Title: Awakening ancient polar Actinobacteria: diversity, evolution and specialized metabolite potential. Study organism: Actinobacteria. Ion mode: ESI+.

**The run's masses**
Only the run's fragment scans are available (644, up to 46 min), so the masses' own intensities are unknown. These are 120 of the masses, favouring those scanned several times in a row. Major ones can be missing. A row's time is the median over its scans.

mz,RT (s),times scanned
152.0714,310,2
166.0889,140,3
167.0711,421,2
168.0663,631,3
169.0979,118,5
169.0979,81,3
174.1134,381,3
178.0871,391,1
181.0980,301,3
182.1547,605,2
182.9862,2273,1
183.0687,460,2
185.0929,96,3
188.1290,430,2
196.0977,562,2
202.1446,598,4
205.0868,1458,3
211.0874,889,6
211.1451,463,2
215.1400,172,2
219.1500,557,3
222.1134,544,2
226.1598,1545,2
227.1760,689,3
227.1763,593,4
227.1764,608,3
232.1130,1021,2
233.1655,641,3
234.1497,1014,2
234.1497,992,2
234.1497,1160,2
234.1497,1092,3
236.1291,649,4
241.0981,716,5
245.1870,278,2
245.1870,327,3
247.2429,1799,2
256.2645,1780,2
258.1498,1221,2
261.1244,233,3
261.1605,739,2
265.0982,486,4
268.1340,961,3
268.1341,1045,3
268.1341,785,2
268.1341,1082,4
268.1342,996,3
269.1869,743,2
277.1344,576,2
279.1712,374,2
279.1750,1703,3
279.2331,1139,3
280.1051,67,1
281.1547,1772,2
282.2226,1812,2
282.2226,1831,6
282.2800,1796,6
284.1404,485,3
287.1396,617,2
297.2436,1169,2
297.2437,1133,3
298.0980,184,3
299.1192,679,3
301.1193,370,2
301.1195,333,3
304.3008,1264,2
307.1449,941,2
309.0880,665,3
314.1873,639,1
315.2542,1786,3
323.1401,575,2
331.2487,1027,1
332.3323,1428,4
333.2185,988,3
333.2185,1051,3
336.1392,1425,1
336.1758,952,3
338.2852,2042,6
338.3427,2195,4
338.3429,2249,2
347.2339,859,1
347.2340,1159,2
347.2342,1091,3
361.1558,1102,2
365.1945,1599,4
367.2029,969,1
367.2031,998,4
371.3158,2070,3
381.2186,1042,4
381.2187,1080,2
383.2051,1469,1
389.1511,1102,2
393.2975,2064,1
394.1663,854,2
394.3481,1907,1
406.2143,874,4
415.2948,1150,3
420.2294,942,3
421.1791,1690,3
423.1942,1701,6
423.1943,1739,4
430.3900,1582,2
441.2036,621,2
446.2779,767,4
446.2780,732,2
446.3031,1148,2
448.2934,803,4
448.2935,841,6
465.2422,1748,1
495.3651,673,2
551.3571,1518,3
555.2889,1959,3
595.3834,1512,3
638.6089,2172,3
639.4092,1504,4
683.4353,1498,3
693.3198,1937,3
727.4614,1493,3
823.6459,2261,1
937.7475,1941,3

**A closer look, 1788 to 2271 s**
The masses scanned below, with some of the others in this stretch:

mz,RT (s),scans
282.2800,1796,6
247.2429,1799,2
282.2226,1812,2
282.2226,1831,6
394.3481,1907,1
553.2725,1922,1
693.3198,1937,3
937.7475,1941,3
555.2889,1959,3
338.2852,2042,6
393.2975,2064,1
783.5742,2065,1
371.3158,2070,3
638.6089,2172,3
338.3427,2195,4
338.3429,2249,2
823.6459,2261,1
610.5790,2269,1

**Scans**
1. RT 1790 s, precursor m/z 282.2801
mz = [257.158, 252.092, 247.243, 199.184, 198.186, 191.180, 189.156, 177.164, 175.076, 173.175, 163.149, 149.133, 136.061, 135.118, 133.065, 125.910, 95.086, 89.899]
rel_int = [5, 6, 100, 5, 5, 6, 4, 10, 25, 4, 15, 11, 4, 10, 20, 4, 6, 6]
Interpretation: Composition C18H36NO+; not identified further. Estimated probability 1.00.
Assigned peaks: 95.086: C7H11+ (C11H25NO lost) | 135.118: C10H15+ | 149.133: C11H17+ | 198.186: C12H24NO+ (C6H12 lost) | 247.243: C18H31+ (H2O + NH3 lost)

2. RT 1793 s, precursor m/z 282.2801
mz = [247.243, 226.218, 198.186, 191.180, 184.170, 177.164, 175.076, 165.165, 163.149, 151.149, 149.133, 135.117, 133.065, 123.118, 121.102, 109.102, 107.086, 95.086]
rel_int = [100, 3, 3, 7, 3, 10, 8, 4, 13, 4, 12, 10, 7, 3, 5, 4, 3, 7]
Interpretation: Composition C18H36NO+; not identified further. Estimated probability 1.00. Class: Fatty Acyls.
Assigned peaks: 95.086: C7H11+ (C11H25NO lost) | 109.102: C8H13+ (C10H23NO lost) | 121.102: C9H13+ | 135.117: C10H15+ | 149.133: C11H17+ | 151.149: C11H19+ (C7H17NO lost) | 247.243: C18H31+ (H2O + NH3 lost)

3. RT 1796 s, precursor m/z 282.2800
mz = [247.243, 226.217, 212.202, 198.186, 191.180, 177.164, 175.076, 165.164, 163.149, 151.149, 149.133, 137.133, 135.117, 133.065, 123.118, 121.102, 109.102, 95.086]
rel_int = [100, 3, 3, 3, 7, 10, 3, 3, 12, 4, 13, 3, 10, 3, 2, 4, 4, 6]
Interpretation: Composition C18H36NO+; not identified further. Estimated probability 1.00.
Assigned peaks: 95.086: C7H11+ (C11H25NO lost) | 109.102: C8H13+ (C10H23NO lost) | 121.102: C9H13+ | 135.117: C10H15+ | 149.133: C11H17+ | 151.149: C11H19+ (C7H17NO lost) | 247.243: C18H31+ (H2O + NH3 lost)

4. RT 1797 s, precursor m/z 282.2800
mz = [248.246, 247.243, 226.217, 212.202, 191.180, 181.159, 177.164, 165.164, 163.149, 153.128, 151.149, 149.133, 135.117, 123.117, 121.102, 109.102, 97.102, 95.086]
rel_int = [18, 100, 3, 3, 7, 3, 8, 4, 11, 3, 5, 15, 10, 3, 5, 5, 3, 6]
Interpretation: Composition C18H36NO+; not identified further. Estimated probability 1.00.
Assigned peaks: 95.086: C7H11+ (C11H25NO lost) | 109.102: C8H13+ (C10H23NO lost) | 121.102: C9H13+ | 135.117: C10H15+ | 149.133: C11H17+ | 151.149: C11H19+ (C7H17NO lost) | 247.243: C18H31+ (H2O + NH3 lost)

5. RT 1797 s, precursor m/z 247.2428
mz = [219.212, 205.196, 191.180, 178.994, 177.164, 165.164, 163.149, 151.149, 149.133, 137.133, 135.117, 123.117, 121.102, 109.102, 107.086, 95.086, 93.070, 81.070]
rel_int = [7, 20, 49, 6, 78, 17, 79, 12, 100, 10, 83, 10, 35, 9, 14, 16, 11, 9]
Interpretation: Composition C18H31+; not identified further. May be an in-source fragment. Estimated probability 1.00.
Assigned peaks: 81.070: C6H9+ (C12H22 lost) | 93.070: C7H9+ (C11H22 lost) | 95.086: C7H11+ (C11H20 lost) | 107.086: C8H11+ (C10H20 lost) | 109.102: C8H13+ (C10H18 lost) | 121.102: C9H13+ (C9H18 lost) | 123.117: C9H15+ (C9H16 lost) | 135.117: C10H15+ (C8H16 lost) | 137.133: C10H17+ (C8H14 lost) | 149.133: C11H17+ (C7H14 lost) | 151.149: C11H19+ (C7H12 lost) | 163.149: C12H19+ (C6H12 lost) | 165.164: C12H21+ (C6H10 lost) | 177.164: C13H21+ (C5H10 lost) | 191.180: C14H23+ (C4H8 lost) | 205.196: C15H25+ (C3H6 lost) | 219.212: C16H27+ (C2H4 lost)

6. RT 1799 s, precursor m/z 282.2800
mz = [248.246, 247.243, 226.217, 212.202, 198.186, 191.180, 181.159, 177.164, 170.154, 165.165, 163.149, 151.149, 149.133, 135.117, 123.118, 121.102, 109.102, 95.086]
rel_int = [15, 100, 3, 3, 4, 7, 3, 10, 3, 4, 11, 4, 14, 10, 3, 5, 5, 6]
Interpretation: Composition C18H36NO+; not identified further. Estimated probability 1.00.
Assigned peaks: 95.086: C7H11+ (C11H25NO lost) | 109.102: C8H13+ (C10H23NO lost) | 121.102: C9H13+ | 135.117: C10H15+ | 149.133: C11H17+ | 151.149: C11H19+ (C7H17NO lost) | 247.243: C18H31+ (H2O + NH3 lost)

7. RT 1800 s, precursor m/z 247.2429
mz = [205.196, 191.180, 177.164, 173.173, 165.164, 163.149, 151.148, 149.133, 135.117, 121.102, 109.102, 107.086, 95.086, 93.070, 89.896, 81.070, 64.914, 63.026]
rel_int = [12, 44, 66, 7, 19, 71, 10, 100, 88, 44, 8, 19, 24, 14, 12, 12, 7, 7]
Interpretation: Composition C18H31+; not identified further. May be an in-source fragment. Estimated probability 1.00.
Assigned peaks: 81.070: C6H9+ (C12H22 lost) | 93.070: C7H9+ (C11H22 lost) | 95.086: C7H11+ (C11H20 lost) | 107.086: C8H11+ (C10H20 lost) | 109.102: C8H13+ (C10H18 lost) | 121.102: C9H13+ (C9H18 lost) | 135.117: C10H15+ (C8H16 lost) | 149.133: C11H17+ (C7H14 lost) | 151.148: C11H19+ (C7H12 lost) | 163.149: C12H19+ (C6H12 lost) | 165.164: C12H21+ (C6H10 lost) | 177.164: C13H21+ (C5H10 lost) | 191.180: C14H23+ (C4H8 lost) | 205.196: C15H25+ (C3H6 lost)

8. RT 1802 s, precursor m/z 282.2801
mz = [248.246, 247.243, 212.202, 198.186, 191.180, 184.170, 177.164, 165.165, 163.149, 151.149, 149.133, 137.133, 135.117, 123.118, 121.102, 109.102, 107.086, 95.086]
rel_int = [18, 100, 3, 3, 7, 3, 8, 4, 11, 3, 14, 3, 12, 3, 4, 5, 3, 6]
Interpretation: Composition C18H36NO+; not identified further. Estimated probability 1.00.
Assigned peaks: 95.086: C7H11+ (C11H25NO lost) | 109.102: C8H13+ (C10H23NO lost) | 121.102: C9H13+ | 135.117: C10H15+ | 149.133: C11H17+ | 165.165: C12H21+ (C6H15NO lost) | 247.243: C18H31+ (H2O + NH3 lost)

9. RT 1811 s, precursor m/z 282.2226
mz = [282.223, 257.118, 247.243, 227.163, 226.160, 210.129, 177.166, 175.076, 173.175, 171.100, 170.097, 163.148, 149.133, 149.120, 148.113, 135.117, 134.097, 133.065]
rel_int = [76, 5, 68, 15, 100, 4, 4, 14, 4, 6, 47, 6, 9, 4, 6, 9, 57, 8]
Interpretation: Ion C20H28N+, likely [M+H]+ of C20H27N; structure open. Estimated probability 0.97.
Assigned peaks: 134.097: C9H12N+ (C11H16 lost) | 135.117: C10H15+ (C10H13N lost) | 148.113: C10H14N+ (C10H14 lost) | 149.133: C11H17+ (C9H11N lost) | 163.148: C12H19+ (C8H9N lost) | 170.097: C12H12N+ (C8H16 lost) | 210.129: C15H16N+ (C5H12 lost) | 226.160: C16H20N+ (C4H8 lost) | 282.223: precursor
Chance of each structure for C20H27N [M+H]+: DBDPA, CC(C)(C)c1ccc(Nc2ccc(C(C)(C)C)cc2)cc1 (0.28) | none of these (0.72)

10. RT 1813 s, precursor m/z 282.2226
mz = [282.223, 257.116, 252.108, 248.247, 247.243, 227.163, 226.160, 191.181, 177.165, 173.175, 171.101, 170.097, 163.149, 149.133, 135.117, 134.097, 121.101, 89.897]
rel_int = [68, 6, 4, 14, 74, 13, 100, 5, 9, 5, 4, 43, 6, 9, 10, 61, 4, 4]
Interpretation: Ion C20H28N+, likely [M+H]+ of C20H27N; structure open. Estimated probability 0.96.
Assigned peaks: 121.101: C9H13+ (C11H15N lost) | 134.097: C9H12N+ (C11H16 lost) | 135.117: C10H15+ (C10H13N lost) | 149.133: C11H17+ (C9H11N lost) | 163.149: C12H19+ (C8H9N lost) | 170.097: C12H12N+ (C8H16 lost) | 177.165: C13H21+ (C7H7N lost) | 191.181: C14H23+ (C6H5N lost) | 226.160: C16H20N+ (C4H8 lost) | 282.223: precursor
Chance of each structure for C20H27N [M+H]+: DBDPA, CC(C)(C)c1ccc(Nc2ccc(C(C)(C)C)cc2)cc1 (0.28) | none of these (0.72)

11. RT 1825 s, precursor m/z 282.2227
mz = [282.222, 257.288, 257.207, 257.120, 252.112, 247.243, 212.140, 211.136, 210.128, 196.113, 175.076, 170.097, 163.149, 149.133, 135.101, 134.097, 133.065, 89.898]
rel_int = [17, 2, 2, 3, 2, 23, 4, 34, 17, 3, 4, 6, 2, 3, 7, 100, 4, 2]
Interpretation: Ion C20H28N+, likely [M+H]+ of C20H27N; structure open. Estimated probability 0.96.
Assigned peaks: 134.097: C9H12N+ (C11H16 lost) | 170.097: C12H12N+ (C8H16 lost) | 210.128: C15H16N+ (C5H12 lost) | 211.136: C15H17N+• | 282.222: precursor
Chance of each structure for C20H27N [M+H]+: N-phenyl-4-(2,4,4-trimethylpentan-2-yl)aniline, CC(C)(C)CC(C)(C)c1ccc(Nc2ccccc2)cc1 (0.32) | DBDPA, CC(C)(C)c1ccc(Nc2ccc(C(C)(C)C)cc2)cc1 (0.04) | none of these (0.64)

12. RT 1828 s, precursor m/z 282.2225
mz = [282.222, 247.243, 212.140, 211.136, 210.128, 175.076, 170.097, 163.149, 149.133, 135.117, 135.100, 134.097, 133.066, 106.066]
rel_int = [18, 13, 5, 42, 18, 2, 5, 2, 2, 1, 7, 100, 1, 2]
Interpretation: Ion C20H28N+, likely [M+H]+ of C20H27N; structure open. Estimated probability 0.99. Class: Benzene and substituted derivatives.
Assigned peaks: 134.097: C9H12N+ (C11H16 lost) | 170.097: C12H12N+ (C8H16 lost) | 210.128: C15H16N+ (C5H12 lost) | 211.136: C15H17N+• | 282.222: precursor
Chance of each structure for C20H27N [M+H]+: N-phenyl-4-(2,4,4-trimethylpentan-2-yl)aniline, CC(C)(C)CC(C)(C)c1ccc(Nc2ccccc2)cc1 (0.32) | DBDPA, CC(C)(C)c1ccc(Nc2ccc(C(C)(C)C)cc2)cc1 (0.04) | none of these (0.64)

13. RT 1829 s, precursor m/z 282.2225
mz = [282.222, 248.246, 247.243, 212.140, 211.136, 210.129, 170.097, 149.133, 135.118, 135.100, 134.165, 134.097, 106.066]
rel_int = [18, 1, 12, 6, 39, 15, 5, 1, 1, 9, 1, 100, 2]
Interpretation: Ion C20H28N+, likely [M+H]+ of C20H27N; structure open. Estimated probability 0.99.
Assigned peaks: 134.097: C9H12N+ (C11H16 lost) | 170.097: C12H12N+ (C8H16 lost) | 210.129: C15H16N+ (C5H12 lost) | 211.136: C15H17N+• | 282.222: precursor
Chance of each structure for C20H27N [M+H]+: N-phenyl-4-(2,4,4-trimethylpentan-2-yl)aniline, CC(C)(C)CC(C)(C)c1ccc(Nc2ccccc2)cc1 (0.32) | DBDPA, CC(C)(C)c1ccc(Nc2ccc(C(C)(C)C)cc2)cc1 (0.04) | none of these (0.64)

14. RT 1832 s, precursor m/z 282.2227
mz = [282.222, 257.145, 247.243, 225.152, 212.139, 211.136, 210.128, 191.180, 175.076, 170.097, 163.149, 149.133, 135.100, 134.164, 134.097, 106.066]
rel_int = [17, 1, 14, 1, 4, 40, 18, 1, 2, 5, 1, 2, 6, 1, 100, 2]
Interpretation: Ion C20H28N+, likely [M+H]+ of C20H27N; structure open. Estimated probability 0.99.
Assigned peaks: 134.097: C9H12N+ (C11H16 lost) | 170.097: C12H12N+ (C8H16 lost) | 210.128: C15H16N+ (C5H12 lost) | 211.136: C15H17N+• | 282.222: precursor
Chance of each structure for C20H27N [M+H]+: N-phenyl-4-(2,4,4-trimethylpentan-2-yl)aniline, CC(C)(C)CC(C)(C)c1ccc(Nc2ccccc2)cc1 (0.32) | DBDPA, CC(C)(C)c1ccc(Nc2ccc(C(C)(C)C)cc2)cc1 (0.04) | none of these (0.64)

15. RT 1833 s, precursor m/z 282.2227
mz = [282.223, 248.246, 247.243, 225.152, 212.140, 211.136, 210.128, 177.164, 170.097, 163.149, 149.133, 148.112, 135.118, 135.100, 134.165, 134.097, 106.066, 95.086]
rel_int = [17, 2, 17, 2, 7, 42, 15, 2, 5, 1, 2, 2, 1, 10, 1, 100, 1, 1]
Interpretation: Ion C20H28N+, likely [M+H]+ of C20H27N; structure open. Estimated probability 0.98.
Assigned peaks: 134.097: C9H12N+ (C11H16 lost) | 170.097: C12H12N+ (C8H16 lost) | 210.128: C15H16N+ (C5H12 lost) | 211.136: C15H17N+• | 282.223: precursor
Chance of each structure for C20H27N [M+H]+: N-phenyl-4-(2,4,4-trimethylpentan-2-yl)aniline, CC(C)(C)CC(C)(C)c1ccc(Nc2ccccc2)cc1 (0.32) | DBDPA, CC(C)(C)c1ccc(Nc2ccc(C(C)(C)C)cc2)cc1 (0.04) | none of these (0.64)

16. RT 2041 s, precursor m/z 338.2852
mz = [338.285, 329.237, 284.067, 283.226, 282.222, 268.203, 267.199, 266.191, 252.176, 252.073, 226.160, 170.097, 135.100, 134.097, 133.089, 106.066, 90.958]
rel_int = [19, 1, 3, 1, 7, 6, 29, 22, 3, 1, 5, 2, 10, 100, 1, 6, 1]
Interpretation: Composition C24H36N+; not identified further. Estimated probability 1.00.
Assigned peaks: 106.066: C7H8N+ | 134.097: C9H12N+ | 226.160: C16H20N+ (C8H16 lost) | 266.191: C19H24N+ (C5H12 lost) | 267.199: C19H25N+• | 282.222: C20H28N+ (C4H8 lost) | 338.285: precursor

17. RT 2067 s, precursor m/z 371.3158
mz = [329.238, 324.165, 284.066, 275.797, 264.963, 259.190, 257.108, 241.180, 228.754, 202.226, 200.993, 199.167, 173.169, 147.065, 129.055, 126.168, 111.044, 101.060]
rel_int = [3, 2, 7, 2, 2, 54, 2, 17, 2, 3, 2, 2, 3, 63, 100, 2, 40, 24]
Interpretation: C22H42O4, [M+H]+: Di(2-ethylhexyl) adipate or an isomer (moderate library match). CCC(CCCC)COC(=O)CCCCC(=O)OCC(CC)CCCC.
Assigned peaks: 101.060: C5H9O2+ | 111.044: C6H7O2+ | 129.055: C6H9O3+ | 147.065: C6H11O4+ | 241.180: C14H25O3+ (C8H18O lost) | 259.190: C14H27O4+ (C8H16 lost)

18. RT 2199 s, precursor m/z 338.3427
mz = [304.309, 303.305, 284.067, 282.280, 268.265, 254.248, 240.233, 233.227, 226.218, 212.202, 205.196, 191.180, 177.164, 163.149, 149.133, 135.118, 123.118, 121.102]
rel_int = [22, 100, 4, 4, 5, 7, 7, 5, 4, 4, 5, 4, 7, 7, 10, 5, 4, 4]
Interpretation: Composition C22H44NO+; not identified further. Estimated probability 1.00.
Assigned peaks: 135.118: C10H15+ | 149.133: C11H17+ | 163.149: C12H19+ | 177.164: C13H21+ | 226.218: C14H28NO+ (C8H16 lost) | 240.233: C15H30NO+ (C7H14 lost) | 254.248: C16H32NO+ (C6H12 lost) | 268.265: C17H34NO+ (C5H10 lost) | 303.305: C22H39+ (H2O + NH3 lost)

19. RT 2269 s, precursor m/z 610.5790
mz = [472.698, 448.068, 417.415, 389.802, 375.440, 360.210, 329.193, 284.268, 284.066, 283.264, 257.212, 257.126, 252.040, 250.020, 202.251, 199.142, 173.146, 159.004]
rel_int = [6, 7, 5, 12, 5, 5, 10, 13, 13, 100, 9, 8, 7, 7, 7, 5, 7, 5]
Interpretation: Composition C38H76NO4+; not identified further. Estimated probability 0.94.
Assigned peaks: 257.212: C15H29O3+ | 283.264: C18H35O2+
Chance of each structure for C38H76NO4 [M]+: bis(2-hexadecanoyloxyethyl)-dimethylazanium, CCCCCCCCCCCCCCCC(=O)OCC[N+](C)(C)CCOC(=O)CCCCCCCCCCCCCCC (0.20) | none of these (0.80)

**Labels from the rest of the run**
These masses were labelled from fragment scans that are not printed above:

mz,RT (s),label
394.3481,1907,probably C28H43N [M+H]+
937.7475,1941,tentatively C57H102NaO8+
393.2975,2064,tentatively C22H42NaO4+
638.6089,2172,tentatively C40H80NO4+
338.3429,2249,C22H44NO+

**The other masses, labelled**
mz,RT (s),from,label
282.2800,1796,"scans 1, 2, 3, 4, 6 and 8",C18H36NO+
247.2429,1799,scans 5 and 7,C18H31+
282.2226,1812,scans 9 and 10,probably C20H27N [M+H]+
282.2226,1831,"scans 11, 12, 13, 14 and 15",probably C20H27N [M+H]+
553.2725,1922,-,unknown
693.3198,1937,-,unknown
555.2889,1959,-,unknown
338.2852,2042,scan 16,C24H36N+
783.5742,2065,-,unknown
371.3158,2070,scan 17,"tentatively Di(2-ethylhexyl) adipate or an isomer, C22H42O4 [M+H]+, usually a lab contaminant"
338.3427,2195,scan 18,C22H44NO+
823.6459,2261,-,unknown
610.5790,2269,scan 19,C38H76NO4+